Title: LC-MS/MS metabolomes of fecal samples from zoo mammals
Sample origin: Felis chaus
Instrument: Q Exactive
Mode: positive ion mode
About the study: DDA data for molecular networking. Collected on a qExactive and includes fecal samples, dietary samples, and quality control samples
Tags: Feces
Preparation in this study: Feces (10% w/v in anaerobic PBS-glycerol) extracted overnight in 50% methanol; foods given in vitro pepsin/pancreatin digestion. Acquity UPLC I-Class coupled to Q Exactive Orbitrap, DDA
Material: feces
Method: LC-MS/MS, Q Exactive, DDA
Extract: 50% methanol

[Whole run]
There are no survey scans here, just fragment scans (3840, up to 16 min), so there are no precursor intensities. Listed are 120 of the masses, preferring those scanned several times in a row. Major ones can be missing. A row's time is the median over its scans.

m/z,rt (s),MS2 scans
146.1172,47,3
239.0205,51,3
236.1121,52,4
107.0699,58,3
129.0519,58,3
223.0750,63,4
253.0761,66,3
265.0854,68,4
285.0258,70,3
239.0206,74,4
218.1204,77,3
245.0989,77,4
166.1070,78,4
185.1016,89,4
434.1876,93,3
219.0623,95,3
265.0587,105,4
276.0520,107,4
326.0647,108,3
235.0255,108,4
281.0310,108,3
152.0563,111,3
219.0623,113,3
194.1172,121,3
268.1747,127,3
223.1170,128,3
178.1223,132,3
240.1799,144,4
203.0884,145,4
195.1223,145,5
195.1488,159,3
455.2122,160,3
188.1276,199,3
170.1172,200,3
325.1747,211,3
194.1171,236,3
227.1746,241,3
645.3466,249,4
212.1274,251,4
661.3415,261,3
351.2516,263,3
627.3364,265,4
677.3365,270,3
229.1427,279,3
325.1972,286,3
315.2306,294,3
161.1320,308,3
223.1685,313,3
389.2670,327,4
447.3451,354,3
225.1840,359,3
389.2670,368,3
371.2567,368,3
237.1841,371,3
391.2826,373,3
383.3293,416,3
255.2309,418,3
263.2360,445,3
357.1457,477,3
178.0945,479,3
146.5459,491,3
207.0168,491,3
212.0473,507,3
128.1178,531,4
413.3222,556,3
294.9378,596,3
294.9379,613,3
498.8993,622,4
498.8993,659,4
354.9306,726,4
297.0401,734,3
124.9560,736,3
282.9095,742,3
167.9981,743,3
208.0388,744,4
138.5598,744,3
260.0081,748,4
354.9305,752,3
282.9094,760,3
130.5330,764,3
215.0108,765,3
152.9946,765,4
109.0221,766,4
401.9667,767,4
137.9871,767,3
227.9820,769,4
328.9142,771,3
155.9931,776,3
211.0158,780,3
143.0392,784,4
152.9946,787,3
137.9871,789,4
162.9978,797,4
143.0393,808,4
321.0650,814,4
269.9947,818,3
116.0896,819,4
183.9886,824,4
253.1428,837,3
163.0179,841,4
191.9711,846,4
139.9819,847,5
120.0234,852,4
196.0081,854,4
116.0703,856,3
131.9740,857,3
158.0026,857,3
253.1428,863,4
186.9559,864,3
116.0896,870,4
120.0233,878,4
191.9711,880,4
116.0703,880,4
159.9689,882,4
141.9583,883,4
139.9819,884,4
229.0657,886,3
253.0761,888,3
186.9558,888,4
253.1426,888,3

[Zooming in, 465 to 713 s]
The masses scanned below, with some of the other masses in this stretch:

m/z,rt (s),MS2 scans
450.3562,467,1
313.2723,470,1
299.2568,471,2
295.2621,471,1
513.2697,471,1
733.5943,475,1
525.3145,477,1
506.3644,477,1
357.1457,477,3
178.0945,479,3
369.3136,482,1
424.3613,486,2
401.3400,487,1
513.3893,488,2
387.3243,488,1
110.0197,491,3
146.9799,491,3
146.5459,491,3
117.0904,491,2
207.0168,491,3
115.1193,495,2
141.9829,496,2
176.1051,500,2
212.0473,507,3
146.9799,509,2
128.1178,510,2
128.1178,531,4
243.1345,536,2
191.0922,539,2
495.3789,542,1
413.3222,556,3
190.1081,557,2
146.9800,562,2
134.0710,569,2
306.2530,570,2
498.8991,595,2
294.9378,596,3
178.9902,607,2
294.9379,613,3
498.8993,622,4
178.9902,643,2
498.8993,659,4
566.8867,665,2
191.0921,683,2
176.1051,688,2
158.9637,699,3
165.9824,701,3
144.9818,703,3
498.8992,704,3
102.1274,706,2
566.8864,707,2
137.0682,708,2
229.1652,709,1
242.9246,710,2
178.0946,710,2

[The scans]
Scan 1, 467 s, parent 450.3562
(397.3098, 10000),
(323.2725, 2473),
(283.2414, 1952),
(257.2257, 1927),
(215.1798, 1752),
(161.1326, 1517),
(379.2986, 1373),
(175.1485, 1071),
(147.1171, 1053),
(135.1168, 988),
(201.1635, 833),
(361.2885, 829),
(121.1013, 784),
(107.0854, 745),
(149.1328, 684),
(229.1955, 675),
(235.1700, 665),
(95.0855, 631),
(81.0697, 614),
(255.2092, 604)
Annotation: Ion formula C27H48NO4+; adduct and structure open. (p = 0.99). Likely class: Steroids and steroid derivatives.
Peak assignments:
  81.0697: C6H9+
  95.0855: C7H11+
  107.0854: C8H11+
  121.1013: C9H13+
  135.1168: C10H15+
  147.1171: C11H15+
  149.1328: C11H17+
  161.1326: C12H17+
  175.1485: C13H19+
  201.1635: C15H21+
  215.1798: C16H23+
  229.1955: C17H25+
  235.1700: C15H23O2+
  257.2257: C19H29+
  323.2725: C24H35+
  361.2885: C27H37+
  379.2986: C27H39O+
  397.3098: C27H41O2+

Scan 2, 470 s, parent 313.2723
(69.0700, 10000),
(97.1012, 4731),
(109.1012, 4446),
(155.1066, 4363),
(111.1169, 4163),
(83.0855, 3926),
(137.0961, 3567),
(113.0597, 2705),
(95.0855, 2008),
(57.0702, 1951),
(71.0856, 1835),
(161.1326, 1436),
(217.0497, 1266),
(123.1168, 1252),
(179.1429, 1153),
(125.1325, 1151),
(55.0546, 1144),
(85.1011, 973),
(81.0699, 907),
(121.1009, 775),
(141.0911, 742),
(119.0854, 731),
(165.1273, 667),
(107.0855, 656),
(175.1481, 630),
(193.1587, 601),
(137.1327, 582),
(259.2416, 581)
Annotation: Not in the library, but it fragments like FA 16:1 offset by +58.0419 = +C3H6O. Formula C19H36O3, [M+H]+. The link is tentative.
Peak assignments:
  55.0546: C4H7+
  57.0702: C4H9+
  69.0700: C5H9+
  71.0856: C5H11+
  81.0699: C6H9+
  83.0855: C6H11+
  85.1011: C6H13+
  95.0855: C7H11+
  97.1012: C7H13+
  107.0855: C8H11+
  109.1012: C8H13+
  111.1169: C8H15+
  113.0597: C6H9O2+
  121.1009: C9H13+
  123.1168: C9H15+
  125.1325: C9H17+
  137.0961: C9H13O+
  137.1327: C10H17+
  141.0911: C8H13O2+
  155.1066: C9H15O2+
  165.1273: C11H17O+

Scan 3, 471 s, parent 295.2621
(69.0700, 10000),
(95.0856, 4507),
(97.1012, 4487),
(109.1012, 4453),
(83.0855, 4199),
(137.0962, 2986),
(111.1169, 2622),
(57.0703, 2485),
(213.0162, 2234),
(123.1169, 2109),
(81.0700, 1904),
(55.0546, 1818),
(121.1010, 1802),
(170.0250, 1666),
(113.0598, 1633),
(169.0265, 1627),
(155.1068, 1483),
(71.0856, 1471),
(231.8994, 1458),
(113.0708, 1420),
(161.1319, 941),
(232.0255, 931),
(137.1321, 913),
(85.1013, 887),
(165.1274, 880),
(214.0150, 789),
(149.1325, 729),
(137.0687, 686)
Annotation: Appears at about the same time as scan 2, and the two masses fit one molecule, C19H36O3, as [M+H]+ there and [M+H-H2O]+ here. The ion is then C19H35O2+.
Peak assignments:
  55.0546: C4H7+
  57.0703: C4H9+
  69.0700: C5H9+
  71.0856: C5H11+
  81.0700: C6H9+
  83.0855: C6H11+
  85.1013: C6H13+
  95.0856: C7H11+
  97.1012: C7H13+
  109.1012: C8H13+
  111.1169: C8H15+
  113.0598: C6H9O2+
  121.1010: C9H13+
  123.1169: C9H15+
  137.0962: C9H13O+
  137.1321: C10H17+
  149.1325: C11H17+
  155.1068: C9H15O2+
  161.1319: C12H17+
  165.1274: C11H17O+

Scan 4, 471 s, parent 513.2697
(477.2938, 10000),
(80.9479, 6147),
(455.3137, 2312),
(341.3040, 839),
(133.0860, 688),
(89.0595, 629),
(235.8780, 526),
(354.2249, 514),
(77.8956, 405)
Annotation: Mass differences fit HCl to 477.2938. Fragments with one fitting formula: 133.0860 C6H13O3+, 89.0595 C4H9O2+. Formula: undetermined. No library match.

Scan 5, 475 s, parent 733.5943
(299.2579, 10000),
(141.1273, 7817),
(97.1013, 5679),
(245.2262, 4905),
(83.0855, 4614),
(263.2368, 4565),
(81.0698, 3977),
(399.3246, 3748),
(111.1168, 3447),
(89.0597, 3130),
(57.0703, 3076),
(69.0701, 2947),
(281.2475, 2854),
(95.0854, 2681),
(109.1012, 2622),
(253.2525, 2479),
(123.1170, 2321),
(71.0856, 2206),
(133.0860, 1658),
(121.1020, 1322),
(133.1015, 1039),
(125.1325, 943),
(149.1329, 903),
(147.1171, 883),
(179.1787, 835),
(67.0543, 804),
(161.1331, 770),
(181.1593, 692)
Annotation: Fragments with one fitting formula: 149.1329 C11H17+, 147.1171 C11H15+, 141.1273 C9H17O+, 133.1015 C10H13+, 133.0860 C6H13O3+, 125.1325 C9H17+, 123.1170 C9H15+, 111.1168 C8H15+, 109.1012 C8H13+, 97.1013 C7H13+, 95.0854 C7H11+, 89.0597 C4H9O2+, 83.0855 C6H11+, 81.0698 C6H9+, 71.0856 C5H11+, 69.0701 C5H9+, 67.0543 C5H7+, 57.0703 C4H9+. Often a marker: 133.0860 (polyethylene glycol unit), 89.0597 (polyethylene glycol unit); isomers are possible. Formula: undetermined. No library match.

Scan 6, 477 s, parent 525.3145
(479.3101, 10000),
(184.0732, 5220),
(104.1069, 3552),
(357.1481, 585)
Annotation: Mass differences fit CH2O2 to 479.3101. Formula candidates: C27H45N2O8+ 0.84. The first would be C27H44N2O8 as [M+H]+. Assuming C27H45N2O8+: assigned product ions: 479.3101 C26H43N2O6+, 104.1069 C5H14NO+. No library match.

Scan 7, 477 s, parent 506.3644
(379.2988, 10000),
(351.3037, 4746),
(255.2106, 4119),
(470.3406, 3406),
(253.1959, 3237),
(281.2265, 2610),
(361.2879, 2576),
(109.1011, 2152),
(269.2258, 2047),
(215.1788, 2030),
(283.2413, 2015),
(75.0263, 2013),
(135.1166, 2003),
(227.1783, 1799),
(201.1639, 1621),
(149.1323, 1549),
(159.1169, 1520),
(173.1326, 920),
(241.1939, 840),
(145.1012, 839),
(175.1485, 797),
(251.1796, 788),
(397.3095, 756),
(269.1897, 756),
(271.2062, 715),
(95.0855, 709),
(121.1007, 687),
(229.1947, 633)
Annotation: Formula candidates: C30H52NO3S+ 0.69. The first would be C30H51NO3S as [M+H]+. Assuming C30H52NO3S+: assigned product ions: 397.3095 C27H41O2+, 379.2988 C27H39O+, 361.2879 C27H37+, 351.3037 C26H39+, 283.2413 C21H31+, 281.2265 C21H29+, 271.2062 C19H27O+, 269.2258 C20H29+, 269.1897 C19H25O+, 255.2106 C19H27+, 253.1959 C19H25+, 251.1796 C19H23+, 229.1947 C17H25+, 215.1788 C16H23+, 201.1639 C15H21+, 175.1485 C13H19+, 173.1326 C13H17+, 159.1169 C12H15+, 149.1323 C11H17+, 145.1012 C11H13+, 135.1166 C10H15+, 121.1007 C9H13+, 109.1011 C8H13+, 95.0855 C7H11+, 75.0263 C3H7S+. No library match.

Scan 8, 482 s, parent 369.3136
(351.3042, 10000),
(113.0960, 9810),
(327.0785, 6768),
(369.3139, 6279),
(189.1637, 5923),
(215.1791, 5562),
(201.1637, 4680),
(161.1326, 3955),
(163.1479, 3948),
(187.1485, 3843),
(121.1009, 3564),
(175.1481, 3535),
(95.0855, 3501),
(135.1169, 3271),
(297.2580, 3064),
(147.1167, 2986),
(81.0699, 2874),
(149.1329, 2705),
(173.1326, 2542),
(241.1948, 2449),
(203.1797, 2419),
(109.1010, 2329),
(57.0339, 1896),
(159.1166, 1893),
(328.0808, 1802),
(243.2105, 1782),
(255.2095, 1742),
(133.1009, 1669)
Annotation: Ion formula C26H41O+; adduct and structure open. (p = 1.00). Likely class: Steroids and steroid derivatives.
Peak assignments:
  57.0339: C3H5O+
  81.0699: C6H9+
  95.0855: C7H11+
  109.1010: C8H13+
  113.0960: C7H13O+
  121.1009: C9H13+
  133.1009: C10H13+
  135.1169: C10H15+
  147.1167: C11H15+
  149.1329: C11H17+
  159.1166: C12H15+
  161.1326: C12H17+
  163.1479: C12H19+
  173.1326: C13H17+
  175.1481: C13H19+
  187.1485: C14H19+
  189.1637: C14H21+
  201.1637: C15H21+
  203.1797: C15H23+
  215.1791: C16H23+
  241.1948: C18H25+
  243.2105: C18H27+
  297.2580: C22H33+
  351.3042: C26H39+
  369.3139: precursor
Chance of each structure:
  CCC(=O)CCC(C)C1CCC2C3CC=C4CC(O)CCC4(C)C3CCC12C as [M+H-H2O]+ 13%
  CCC(=O)CCC(C)C1CCC2C3CC(O)C4CC(O)CCC4(C)C3CCC12C as [M+H-2H2O]+ (in silico) 4%
  CCC(=O)CCC(C)C1CCC2C3C(O)CC4CC(O)CCC4(C)C3CCC12C as [M+H-2H2O]+ (in silico) 3%
  not listed 80%

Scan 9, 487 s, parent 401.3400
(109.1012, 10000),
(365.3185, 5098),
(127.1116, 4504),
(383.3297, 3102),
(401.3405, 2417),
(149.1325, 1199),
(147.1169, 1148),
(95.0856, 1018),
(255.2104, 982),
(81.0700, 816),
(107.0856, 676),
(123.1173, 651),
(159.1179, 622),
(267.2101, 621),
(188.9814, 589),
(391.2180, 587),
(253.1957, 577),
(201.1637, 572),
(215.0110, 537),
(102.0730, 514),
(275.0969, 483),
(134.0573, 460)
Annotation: Likely formula C27H44O2 ([M+H]+, ion C27H45O2+). (p = 0.83). Likely class: Steroids and steroid derivatives.
Peak assignments:
  81.0700: C6H9+
  95.0856: C7H11+
  107.0856: C8H11+
  109.1012: C8H13+
  123.1173: C9H15+
  127.1116: C8H15O+
  147.1169: C11H15+
  149.1325: C11H17+
  201.1637: C15H21+
  255.2104: C19H27+
  383.3297: C27H43O+
  401.3405: precursor
Chance of each structure for C27H44O2 [M+H]+:
  CC(C)=CCCC(C)(O)C1CCC2C3CC=C4CC(O)CCC4(C)C3CCC21C 10%
  25-epoxycholesterol, CC(CCC1OC1(C)C)C1CCC2C3CC=C4CC(O)CCC4(C)C3CCC12C 8%
  24-oxocholesterol (LMST01010133), CC(C)C(=O)CCC(C)C1CCC2C3CC=C4CC(O)CCC4(C)C3CCC12C 8%
  CC(=CCCC(C)(C)O)C1CCC2C3CC=C4CC(O)CCC4(C)C3CCC12C 7%
  CC(C)=CCCC(C)(O)C1C(O)CC2C3CC=C4CCCCC4(C)C3CCC21C 5%
  not listed 62%

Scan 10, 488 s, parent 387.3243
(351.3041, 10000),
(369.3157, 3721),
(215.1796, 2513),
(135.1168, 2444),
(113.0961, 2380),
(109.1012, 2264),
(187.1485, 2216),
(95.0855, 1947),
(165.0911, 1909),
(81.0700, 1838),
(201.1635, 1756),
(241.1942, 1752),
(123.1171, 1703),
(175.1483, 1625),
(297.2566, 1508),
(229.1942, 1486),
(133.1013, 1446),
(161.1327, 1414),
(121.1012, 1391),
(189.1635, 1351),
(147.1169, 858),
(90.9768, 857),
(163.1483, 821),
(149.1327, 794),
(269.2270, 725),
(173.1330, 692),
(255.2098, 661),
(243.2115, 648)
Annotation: Ion formula C26H43O2+; adduct and structure open. (p = 1.00). Likely class: Steroids and steroid derivatives.
Peak assignments:
  81.0700: C6H9+
  95.0855: C7H11+
  109.1012: C8H13+
  113.0961: C7H13O+
  121.1012: C9H13+
  123.1171: C9H15+
  133.1013: C10H13+
  135.1168: C10H15+
  147.1169: C11H15+
  149.1327: C11H17+
  161.1327: C12H17+
  163.1483: C12H19+
  165.0911: C10H13O2+
  173.1330: C13H17+
  175.1483: C13H19+
  187.1485: C14H19+
  189.1635: C14H21+
  201.1635: C15H21+
  215.1796: C16H23+
  229.1942: C17H25+
  241.1942: C18H25+
  243.2115: C18H27+
  255.2098: C19H27+
  269.2270: C20H29+
  351.3041: C26H39+
  369.3157: C26H41O+
Chance of each structure for C26H42O2 [M+H]+:
  CC(=O)CCCC(C)C1CCC2C3CC=C4CC(O)CCC4(C)C3CCC12C 8%
  CCC(=O)CCC(C)C1CCC2C3CC=C4CC(O)CCC4(C)C3CCC12C 6%
  not listed 86%

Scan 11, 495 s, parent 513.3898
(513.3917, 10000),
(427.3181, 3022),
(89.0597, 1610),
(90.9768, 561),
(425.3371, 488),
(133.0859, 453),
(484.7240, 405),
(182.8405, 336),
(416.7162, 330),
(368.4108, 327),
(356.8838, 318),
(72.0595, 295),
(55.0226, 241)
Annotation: Fragments with one fitting formula: 133.0859 C6H13O3+, 89.0597 C4H9O2+. Often a marker: 89.0597 (polyethylene glycol unit); isomers are possible. Formula: undetermined. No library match.

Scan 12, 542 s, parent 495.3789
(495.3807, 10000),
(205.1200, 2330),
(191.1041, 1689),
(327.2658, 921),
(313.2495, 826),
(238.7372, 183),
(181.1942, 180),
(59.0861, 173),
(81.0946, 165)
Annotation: Formula candidates: C31H52NaO3+ 0.27. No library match.

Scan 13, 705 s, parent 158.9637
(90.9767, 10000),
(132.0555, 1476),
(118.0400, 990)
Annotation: Likely salt cluster ion. A better scan would help confirm this. (p = 0.78)

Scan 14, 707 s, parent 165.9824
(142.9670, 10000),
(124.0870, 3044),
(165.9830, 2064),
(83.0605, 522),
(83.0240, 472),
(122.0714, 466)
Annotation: Likely inorganic or metal-containing ion. A better scan would help confirm this. (p = 0.78)

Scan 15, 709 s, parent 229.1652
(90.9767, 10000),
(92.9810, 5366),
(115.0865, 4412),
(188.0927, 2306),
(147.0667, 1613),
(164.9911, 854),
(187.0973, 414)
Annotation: Ion formula probably C10H21N4O2+. Some main peaks are unassigned, so the spectrum may be mixed.

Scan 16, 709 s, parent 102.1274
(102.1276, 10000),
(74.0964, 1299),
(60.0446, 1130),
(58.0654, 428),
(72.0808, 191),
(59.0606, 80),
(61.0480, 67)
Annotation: [M+H]+ of C6H15N, probably Triethylamine, CCN(CC)CC. (p = 0.82). Likely class: Organonitrogen compounds.
Peak assignments:
  58.0654: C3H8N+
  72.0808: C4H10N+
  74.0964: C4H12N+
  102.1276: precursor
Chance of each structure for C6H15N [M+H]+:
  Triethylamine, CCN(CC)CC 82%
  not listed 18%

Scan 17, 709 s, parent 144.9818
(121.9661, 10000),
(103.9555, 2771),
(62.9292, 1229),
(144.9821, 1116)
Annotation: Likely inorganic or metal-containing ion. (p = 0.80)

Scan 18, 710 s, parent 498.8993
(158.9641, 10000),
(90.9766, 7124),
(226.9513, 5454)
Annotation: Likely salt cluster ion. (p = 0.96)

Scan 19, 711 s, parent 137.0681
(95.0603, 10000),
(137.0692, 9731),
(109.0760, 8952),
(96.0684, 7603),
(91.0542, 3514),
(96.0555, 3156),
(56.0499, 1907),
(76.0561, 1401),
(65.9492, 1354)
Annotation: [M+Na]+ of C5H10N2O; best candidate, uncertain: 1,3-Dimethyl-2-imidazolidinone, CN1CCN(C)C1=O. Another ion of the same compound would help confirm this. (p = 0.63).
Peak assignments:
  56.0499: C3H6N+
  95.0603: C5H7N2+
  137.0692: precursor

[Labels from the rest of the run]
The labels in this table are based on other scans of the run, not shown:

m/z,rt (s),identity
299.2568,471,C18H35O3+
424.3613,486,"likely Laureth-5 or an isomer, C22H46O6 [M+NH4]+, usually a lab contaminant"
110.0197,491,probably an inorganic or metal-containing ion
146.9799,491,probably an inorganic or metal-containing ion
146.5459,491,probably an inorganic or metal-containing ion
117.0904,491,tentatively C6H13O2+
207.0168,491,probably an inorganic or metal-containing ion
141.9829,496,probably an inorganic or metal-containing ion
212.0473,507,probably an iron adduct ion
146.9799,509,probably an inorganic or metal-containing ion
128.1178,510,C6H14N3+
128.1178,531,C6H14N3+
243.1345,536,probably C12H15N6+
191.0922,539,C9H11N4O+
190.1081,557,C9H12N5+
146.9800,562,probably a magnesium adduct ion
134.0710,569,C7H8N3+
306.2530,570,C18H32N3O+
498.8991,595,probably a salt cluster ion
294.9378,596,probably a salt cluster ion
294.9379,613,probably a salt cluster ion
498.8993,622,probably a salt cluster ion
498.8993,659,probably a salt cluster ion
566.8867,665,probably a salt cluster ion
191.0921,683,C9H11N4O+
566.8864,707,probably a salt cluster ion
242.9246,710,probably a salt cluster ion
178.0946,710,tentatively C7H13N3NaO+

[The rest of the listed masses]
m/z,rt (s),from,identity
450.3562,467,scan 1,C27H48NO4+
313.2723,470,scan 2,probably C19H36O3 [M+H]+
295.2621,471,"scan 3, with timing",probably [M+H-H2O]+ of the molecule that gives 313.2723 (C19H36O3)
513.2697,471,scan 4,unassigned
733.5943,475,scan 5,unassigned
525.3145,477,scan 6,unassigned
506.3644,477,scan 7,unassigned
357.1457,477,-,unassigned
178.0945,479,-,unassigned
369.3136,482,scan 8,C26H41O+
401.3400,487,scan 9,probably C27H44O2 [M+H]+
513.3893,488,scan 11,unassigned
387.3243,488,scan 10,C26H43O2+
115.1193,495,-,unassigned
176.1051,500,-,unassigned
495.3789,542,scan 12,unassigned
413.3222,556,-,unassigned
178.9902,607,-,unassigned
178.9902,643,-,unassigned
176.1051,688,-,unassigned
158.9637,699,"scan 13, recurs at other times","probably a salt cluster ion (perhaps background, or a peak's tail)"
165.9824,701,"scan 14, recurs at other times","probably an inorganic or metal-containing ion (perhaps background, or a peak's tail)"
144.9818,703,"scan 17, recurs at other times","probably an inorganic or metal-containing ion (perhaps background, or a peak's tail)"
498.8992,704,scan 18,probably a salt cluster ion
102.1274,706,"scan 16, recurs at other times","likely Triethylamine, C6H15N [M+H]+, usually a lab contaminant (perhaps background, or a peak's tail)"
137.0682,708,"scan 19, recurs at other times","tentatively 1,3-Dimethyl-2-imidazolidinone, C5H10N2O [M+Na]+ (perhaps background, or a peak's tail)"
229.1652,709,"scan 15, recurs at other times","tentatively C10H21N4O2+ (the spectrum may be mixed) (perhaps background, or a peak's tail)"

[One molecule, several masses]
- At 470 s, 2 masses probably come from one molecule, C19H36O3: 313.2723 [M+H]+ and 295.2621 [M+H-H2O]+.